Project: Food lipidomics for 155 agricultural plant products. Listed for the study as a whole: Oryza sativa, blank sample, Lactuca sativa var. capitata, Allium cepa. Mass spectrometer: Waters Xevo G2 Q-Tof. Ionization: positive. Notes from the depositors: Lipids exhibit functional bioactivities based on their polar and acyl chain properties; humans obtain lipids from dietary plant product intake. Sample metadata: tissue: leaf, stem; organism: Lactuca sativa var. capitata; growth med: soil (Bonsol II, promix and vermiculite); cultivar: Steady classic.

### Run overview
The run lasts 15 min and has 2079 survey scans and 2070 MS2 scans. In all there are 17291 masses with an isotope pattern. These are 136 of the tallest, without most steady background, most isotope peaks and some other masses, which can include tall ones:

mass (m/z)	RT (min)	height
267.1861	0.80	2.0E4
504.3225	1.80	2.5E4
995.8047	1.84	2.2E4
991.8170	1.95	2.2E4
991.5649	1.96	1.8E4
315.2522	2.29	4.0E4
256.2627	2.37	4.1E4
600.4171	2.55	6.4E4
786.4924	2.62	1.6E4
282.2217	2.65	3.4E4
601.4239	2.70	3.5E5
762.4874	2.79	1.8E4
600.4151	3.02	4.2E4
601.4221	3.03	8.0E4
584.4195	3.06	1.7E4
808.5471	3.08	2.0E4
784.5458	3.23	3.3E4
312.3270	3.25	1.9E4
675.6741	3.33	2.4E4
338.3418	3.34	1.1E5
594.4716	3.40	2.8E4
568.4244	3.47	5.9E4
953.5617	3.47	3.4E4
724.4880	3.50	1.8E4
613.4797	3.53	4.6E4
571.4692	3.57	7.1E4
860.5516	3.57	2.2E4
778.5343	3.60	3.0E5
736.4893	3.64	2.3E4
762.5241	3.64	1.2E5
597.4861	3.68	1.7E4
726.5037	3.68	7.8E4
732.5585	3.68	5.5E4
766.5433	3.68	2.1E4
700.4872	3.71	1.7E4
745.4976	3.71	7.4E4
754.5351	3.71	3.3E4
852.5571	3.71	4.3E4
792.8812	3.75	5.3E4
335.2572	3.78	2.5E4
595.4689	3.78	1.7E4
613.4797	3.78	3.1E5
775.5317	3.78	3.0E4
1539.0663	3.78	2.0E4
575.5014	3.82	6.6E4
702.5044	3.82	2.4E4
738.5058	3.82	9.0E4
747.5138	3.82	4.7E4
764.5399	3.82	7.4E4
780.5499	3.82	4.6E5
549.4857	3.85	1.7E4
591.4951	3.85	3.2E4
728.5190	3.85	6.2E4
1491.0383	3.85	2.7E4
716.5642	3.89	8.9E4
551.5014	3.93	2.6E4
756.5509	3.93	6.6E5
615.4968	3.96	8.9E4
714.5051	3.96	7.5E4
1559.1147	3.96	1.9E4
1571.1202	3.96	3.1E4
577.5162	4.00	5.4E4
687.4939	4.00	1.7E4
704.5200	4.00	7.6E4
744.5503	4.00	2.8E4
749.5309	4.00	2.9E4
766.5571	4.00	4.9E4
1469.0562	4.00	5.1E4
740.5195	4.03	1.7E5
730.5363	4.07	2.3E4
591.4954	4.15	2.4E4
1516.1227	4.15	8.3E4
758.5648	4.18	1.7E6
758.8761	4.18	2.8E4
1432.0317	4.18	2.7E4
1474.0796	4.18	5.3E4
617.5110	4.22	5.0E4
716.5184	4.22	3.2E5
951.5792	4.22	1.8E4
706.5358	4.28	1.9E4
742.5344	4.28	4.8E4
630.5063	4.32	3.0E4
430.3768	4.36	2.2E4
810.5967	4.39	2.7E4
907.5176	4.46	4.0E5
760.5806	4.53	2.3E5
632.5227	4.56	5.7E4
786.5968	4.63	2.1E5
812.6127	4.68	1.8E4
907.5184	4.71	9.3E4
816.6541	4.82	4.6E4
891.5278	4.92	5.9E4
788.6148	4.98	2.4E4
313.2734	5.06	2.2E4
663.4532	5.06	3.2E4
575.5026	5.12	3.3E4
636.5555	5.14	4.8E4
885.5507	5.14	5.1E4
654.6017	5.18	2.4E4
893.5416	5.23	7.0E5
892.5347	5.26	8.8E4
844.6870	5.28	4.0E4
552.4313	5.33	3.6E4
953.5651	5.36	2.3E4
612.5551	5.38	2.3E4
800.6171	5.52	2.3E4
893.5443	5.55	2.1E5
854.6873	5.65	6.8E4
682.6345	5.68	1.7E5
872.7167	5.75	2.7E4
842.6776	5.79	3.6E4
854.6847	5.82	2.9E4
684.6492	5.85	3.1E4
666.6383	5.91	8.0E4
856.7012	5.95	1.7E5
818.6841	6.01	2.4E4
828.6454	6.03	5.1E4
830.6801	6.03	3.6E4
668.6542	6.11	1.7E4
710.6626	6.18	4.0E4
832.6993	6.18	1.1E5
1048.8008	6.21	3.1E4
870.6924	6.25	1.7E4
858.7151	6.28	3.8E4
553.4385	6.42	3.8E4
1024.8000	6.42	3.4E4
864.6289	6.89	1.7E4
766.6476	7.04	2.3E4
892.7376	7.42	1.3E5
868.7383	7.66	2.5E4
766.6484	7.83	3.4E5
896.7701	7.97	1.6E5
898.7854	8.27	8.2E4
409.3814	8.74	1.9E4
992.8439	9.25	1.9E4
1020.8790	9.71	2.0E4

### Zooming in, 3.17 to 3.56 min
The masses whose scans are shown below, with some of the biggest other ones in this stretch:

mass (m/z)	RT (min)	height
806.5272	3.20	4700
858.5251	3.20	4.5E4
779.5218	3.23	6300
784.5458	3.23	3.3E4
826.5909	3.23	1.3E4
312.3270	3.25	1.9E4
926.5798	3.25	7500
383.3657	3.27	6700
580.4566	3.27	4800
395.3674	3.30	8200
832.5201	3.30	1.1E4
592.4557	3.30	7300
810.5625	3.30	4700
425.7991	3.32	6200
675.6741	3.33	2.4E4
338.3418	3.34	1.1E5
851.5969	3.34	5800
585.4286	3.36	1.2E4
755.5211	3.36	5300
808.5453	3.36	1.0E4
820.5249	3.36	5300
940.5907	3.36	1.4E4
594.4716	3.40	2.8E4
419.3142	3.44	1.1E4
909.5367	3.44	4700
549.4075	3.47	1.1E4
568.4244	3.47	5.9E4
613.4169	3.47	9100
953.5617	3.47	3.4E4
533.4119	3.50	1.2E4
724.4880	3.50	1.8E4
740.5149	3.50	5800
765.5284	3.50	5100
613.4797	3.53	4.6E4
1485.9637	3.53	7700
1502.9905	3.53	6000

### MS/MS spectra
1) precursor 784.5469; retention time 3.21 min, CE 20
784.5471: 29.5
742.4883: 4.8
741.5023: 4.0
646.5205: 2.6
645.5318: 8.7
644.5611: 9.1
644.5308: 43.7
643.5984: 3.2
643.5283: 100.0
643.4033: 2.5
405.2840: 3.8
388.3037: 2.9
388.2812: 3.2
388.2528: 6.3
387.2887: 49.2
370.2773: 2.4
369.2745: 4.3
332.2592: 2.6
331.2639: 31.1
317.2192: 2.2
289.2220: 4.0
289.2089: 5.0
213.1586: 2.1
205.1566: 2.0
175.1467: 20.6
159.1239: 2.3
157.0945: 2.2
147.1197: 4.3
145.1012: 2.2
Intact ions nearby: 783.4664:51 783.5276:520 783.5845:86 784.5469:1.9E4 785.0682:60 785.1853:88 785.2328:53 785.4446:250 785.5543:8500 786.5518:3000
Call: Best ion formula, uncertain: C43H79NO9P+.
Peak assignments: m/z 331.2639 C22H35O2+; m/z 369.2745 C18H42O5P+; m/z 387.2887 C25H39O3+; m/z 643.5283 C41H71O5+; m/z 644.5611 C41H74NO4+; m/z 741.5023 C41H74O9P+ (loss of C2H5N); m/z 784.5471 C43H79NO9P+ precursor

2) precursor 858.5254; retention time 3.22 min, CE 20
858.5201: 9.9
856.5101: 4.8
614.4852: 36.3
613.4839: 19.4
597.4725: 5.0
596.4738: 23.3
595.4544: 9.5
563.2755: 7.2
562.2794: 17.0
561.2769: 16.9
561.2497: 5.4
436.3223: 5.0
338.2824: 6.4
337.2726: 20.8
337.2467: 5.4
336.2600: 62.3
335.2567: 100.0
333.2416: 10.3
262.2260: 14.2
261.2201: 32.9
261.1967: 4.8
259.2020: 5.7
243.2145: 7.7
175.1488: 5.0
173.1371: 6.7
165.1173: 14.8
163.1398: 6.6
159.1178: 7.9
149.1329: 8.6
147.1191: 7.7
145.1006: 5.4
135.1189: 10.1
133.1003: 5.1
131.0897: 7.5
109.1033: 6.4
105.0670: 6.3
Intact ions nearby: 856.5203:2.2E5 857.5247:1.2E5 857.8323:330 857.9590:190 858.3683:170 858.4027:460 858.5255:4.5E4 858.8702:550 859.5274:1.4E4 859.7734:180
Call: Tentatively the lipid PI 36:5 (C45H77O13P, [M+H]+). The selected precursor is its M+1 isotope peak.

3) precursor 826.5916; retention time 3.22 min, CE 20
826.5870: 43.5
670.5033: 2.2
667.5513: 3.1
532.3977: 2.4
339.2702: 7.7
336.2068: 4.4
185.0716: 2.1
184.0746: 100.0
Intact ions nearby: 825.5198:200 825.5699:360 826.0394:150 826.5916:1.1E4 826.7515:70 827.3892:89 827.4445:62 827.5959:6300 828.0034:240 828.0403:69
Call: C46H85NO9P+; most likely C46H84NO9P as [M+H]+. No structure assigned. Class: Glycerophospholipids.
Peak assignments: m/z 184.0746 C12H10NO+; m/z 339.2702 C24H35O+; m/z 826.5870 C46H85NO9P+ precursor

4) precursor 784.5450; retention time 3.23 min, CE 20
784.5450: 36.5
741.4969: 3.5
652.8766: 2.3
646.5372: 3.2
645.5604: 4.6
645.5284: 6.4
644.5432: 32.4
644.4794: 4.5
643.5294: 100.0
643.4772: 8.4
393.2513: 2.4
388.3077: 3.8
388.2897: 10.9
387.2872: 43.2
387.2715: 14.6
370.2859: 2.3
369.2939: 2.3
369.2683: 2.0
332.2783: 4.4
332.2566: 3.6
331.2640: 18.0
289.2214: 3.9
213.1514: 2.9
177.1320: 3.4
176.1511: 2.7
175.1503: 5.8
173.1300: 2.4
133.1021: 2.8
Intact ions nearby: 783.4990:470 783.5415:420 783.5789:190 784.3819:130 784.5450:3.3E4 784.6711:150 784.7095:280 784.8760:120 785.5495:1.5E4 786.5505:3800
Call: Best ion formula, uncertain: C43H79NO9P+.
Peak assignments: m/z 331.2640 C22H35O2+; m/z 332.2783 C18H38NO4+; m/z 387.2872 C25H39O3+; m/z 643.5294 C41H71O5+; m/z 784.5450 C43H79NO9P+ precursor

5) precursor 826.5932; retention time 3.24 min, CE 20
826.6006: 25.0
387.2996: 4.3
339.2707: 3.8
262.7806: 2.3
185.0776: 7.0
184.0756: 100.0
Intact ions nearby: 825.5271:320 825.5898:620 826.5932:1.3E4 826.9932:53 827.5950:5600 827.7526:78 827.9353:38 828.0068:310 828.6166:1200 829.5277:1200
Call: C46H85NO9P+; most likely C46H84NO9P as [M+H]+. No structure assigned.
Peak assignments: m/z 184.0756 C12H10NO+; m/z 826.6006 C46H85NO9P+ precursor

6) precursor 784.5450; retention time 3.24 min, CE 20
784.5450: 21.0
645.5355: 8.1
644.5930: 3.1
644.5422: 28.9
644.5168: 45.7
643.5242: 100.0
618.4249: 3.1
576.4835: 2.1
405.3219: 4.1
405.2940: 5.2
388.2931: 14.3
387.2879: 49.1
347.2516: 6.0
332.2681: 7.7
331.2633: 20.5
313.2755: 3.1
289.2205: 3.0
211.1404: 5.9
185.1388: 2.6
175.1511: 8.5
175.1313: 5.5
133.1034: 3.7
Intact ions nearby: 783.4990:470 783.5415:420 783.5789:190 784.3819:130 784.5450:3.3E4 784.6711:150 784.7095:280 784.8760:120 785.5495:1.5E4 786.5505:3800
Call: C43H79NO9P+; most likely C43H78NO9P as [M+H]+. No structure assigned.
Peak assignments: m/z 331.2633 C22H35O2+; m/z 387.2879 C25H39O3+; m/z 405.3219 C22H45O6+; m/z 643.5242 C41H72O3P+; m/z 644.5168 C40H71NO3P+; m/z 645.5355 C41H74O3P+; m/z 784.5450 C43H79NO9P+ precursor

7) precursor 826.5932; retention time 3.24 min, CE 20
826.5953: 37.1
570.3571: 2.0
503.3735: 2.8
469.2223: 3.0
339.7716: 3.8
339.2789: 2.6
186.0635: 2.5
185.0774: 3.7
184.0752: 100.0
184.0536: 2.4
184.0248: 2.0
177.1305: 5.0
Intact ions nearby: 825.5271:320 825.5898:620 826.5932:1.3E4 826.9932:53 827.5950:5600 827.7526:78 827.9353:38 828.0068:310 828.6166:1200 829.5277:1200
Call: Best ion formula, uncertain: C46H85NO9P+.
Peak assignments: m/z 184.0752 C12H10NO+; m/z 826.5953 C46H85NO9P+ precursor

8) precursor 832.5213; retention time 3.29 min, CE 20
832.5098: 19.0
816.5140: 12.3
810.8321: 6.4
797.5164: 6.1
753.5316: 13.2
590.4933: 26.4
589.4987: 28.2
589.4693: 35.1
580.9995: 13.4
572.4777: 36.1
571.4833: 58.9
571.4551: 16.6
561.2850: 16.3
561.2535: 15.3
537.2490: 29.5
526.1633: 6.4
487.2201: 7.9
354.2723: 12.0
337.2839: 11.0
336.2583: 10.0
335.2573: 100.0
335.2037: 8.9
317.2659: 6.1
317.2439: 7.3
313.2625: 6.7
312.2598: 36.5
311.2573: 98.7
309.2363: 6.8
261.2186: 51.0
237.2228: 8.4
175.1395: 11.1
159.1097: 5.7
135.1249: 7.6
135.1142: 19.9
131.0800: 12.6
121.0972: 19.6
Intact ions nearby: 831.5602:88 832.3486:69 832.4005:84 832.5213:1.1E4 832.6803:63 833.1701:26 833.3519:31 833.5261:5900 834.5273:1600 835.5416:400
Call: Unassigned.

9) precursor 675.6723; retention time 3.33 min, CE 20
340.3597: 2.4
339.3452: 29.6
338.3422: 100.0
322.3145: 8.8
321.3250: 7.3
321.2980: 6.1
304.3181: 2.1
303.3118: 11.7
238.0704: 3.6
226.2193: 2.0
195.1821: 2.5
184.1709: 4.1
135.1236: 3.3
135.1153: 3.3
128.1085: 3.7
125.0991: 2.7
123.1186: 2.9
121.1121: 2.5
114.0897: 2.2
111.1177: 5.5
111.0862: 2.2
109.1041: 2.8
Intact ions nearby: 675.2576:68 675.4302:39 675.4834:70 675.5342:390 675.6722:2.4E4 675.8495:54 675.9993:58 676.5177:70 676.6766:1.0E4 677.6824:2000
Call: Tentatively the lipid FA 22:1 amide (C22H43NO, [2M+H]+). Another ion of the same compound would help confirm this.
Peak assignments: m/z 111.1177 C8H15+; m/z 321.3250 C21H41N2+; m/z 338.3422 C22H44NO+

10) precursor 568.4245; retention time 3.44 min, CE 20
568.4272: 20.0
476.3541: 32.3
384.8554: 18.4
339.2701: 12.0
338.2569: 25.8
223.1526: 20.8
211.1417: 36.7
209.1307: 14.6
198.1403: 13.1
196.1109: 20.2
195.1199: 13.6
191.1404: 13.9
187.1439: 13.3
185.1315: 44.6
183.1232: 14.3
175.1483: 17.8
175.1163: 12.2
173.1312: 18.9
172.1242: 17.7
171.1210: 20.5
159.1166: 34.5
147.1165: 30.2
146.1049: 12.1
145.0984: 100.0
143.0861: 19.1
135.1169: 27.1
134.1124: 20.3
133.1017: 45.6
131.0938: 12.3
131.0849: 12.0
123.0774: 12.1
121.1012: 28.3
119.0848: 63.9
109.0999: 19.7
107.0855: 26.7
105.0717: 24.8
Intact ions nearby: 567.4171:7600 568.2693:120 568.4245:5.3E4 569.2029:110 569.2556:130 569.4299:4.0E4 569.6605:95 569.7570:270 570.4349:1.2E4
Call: Best ion formula, uncertain: C40H55O2+. The selected precursor is its M+1 isotope peak.

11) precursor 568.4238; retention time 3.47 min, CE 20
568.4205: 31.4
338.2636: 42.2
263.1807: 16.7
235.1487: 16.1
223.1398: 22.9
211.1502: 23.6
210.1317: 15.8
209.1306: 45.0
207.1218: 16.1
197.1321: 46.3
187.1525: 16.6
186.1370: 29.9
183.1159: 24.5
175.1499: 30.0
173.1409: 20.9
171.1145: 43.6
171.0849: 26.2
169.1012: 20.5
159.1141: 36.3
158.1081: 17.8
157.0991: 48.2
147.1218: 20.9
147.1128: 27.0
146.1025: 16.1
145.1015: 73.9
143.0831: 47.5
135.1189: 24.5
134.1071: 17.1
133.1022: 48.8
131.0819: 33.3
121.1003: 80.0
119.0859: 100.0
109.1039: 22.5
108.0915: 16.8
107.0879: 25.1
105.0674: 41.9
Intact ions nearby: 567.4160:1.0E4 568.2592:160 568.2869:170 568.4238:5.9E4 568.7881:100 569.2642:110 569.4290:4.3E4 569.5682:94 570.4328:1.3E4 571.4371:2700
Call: Best ion formula, uncertain: C40H55O2+. The selected precursor is its M+1 isotope peak.

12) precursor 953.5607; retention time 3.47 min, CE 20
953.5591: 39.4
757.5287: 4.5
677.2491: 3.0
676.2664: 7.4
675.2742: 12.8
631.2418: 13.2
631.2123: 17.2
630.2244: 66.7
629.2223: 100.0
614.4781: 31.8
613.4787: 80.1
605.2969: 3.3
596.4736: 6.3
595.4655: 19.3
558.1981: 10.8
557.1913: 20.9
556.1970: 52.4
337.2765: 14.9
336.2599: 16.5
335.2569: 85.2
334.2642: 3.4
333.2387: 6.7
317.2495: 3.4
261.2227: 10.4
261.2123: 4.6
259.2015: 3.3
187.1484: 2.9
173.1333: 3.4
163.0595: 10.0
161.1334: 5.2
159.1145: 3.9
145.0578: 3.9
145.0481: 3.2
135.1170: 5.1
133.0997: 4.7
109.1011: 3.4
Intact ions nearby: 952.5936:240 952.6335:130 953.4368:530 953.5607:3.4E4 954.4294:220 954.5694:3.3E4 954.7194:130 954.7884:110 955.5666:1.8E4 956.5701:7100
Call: Low-mass fragments fit 161.1334 C12H17+, 135.1170 C10H15+.

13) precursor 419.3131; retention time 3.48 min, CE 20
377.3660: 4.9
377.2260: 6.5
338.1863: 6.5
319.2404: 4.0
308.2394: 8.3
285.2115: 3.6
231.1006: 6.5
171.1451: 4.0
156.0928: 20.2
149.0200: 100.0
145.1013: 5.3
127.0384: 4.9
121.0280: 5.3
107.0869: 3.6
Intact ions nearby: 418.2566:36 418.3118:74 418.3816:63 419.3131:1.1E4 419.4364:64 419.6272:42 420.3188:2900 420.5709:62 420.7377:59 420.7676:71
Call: Ion formula C26H43O4+; adduct and structure open. This scan alone may not settle the call. Much of the strong signal is not assigned to this ion.

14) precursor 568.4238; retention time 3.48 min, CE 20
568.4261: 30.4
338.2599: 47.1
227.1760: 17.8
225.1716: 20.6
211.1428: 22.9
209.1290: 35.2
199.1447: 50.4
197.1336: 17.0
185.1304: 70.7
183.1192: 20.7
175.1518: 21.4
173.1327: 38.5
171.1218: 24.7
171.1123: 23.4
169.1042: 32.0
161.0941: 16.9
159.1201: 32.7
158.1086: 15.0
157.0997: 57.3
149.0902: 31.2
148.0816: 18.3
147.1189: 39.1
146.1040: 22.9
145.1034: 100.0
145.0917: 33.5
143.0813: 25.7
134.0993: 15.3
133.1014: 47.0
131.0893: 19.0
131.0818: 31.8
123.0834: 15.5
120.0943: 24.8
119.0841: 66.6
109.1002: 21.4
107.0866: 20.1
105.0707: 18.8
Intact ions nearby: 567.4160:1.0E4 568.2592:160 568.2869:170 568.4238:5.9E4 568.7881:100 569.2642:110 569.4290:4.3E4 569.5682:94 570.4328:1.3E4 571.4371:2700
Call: Best ion formula, uncertain: C40H55O2+. The selected precursor is its M+1 isotope peak.

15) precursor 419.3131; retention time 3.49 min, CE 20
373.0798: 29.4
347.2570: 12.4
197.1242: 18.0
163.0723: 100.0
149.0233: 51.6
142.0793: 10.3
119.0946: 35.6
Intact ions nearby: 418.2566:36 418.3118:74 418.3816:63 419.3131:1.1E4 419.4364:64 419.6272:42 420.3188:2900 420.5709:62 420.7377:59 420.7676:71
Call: Ion formula C26H43O4+; adduct and structure open. This scan alone may not settle the call. Much of the strong signal is not assigned to this ion.

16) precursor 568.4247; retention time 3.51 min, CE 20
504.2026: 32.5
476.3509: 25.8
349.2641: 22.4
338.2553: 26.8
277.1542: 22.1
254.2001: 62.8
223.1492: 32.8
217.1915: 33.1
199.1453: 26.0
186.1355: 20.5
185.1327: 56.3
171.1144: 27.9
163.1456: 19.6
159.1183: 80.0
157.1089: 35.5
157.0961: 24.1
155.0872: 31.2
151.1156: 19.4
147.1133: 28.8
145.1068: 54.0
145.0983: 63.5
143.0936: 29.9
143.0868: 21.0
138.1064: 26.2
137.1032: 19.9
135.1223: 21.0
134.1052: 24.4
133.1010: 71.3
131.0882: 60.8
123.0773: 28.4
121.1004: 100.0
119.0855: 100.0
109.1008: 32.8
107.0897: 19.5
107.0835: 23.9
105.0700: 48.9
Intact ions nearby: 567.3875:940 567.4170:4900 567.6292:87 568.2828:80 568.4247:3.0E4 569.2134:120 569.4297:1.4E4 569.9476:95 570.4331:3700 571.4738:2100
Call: Best ion formula, uncertain: C40H55O2+. The selected precursor is its M+1 isotope peak.

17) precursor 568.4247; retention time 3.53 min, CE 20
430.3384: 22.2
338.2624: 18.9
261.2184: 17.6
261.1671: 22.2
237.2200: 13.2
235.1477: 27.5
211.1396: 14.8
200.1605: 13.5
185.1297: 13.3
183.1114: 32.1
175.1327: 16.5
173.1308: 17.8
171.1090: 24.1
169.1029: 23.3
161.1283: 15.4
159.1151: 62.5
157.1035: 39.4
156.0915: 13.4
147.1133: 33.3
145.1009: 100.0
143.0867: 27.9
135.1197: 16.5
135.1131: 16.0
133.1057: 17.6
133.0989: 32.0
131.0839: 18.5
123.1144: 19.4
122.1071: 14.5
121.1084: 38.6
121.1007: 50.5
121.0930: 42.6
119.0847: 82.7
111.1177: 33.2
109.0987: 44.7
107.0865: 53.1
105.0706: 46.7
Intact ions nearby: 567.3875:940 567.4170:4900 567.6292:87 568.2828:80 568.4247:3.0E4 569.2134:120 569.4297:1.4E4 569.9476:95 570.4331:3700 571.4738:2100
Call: Best ion formula, uncertain: C40H55O2+. The selected precursor is its M+1 isotope peak.

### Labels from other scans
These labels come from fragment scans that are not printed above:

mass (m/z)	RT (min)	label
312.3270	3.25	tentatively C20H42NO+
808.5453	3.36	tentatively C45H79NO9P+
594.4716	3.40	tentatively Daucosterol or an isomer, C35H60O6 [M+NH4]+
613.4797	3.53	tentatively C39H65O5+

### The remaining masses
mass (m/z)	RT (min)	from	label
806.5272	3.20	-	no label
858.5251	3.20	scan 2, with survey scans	probably an isotope peak of 856.5206
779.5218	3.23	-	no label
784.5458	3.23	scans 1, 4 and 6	probably C43H78NO9P [M+H]+
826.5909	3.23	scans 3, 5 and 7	probably C46H84NO9P [M+H]+
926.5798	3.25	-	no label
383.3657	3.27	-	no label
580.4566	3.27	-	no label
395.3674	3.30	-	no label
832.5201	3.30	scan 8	no label
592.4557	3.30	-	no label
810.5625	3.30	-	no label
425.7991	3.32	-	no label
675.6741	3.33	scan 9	tentatively FA 22:1 amide, C22H43NO [2M+H]+, usually a lab contaminant
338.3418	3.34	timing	probably [M+H]+ of the molecule that gives 675.6741 (tentatively FA 22:1 amide), usually a lab contaminant
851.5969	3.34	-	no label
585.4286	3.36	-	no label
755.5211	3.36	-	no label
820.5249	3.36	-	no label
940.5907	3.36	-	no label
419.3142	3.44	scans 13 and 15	probably C26H43O4+ (the spectrum may be mixed)
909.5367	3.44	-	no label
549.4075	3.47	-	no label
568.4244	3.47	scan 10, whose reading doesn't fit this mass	no label
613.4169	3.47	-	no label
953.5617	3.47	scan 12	no label
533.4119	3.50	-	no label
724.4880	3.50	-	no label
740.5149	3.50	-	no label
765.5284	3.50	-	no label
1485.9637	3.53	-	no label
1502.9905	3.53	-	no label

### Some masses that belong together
- At 3.33 min, 2 masses probably come from one molecule, tentatively FA 22:1 amide (C22H43NO), usually a lab contaminant: 675.6741 [2M+H]+ and 338.3418 [M+H]+.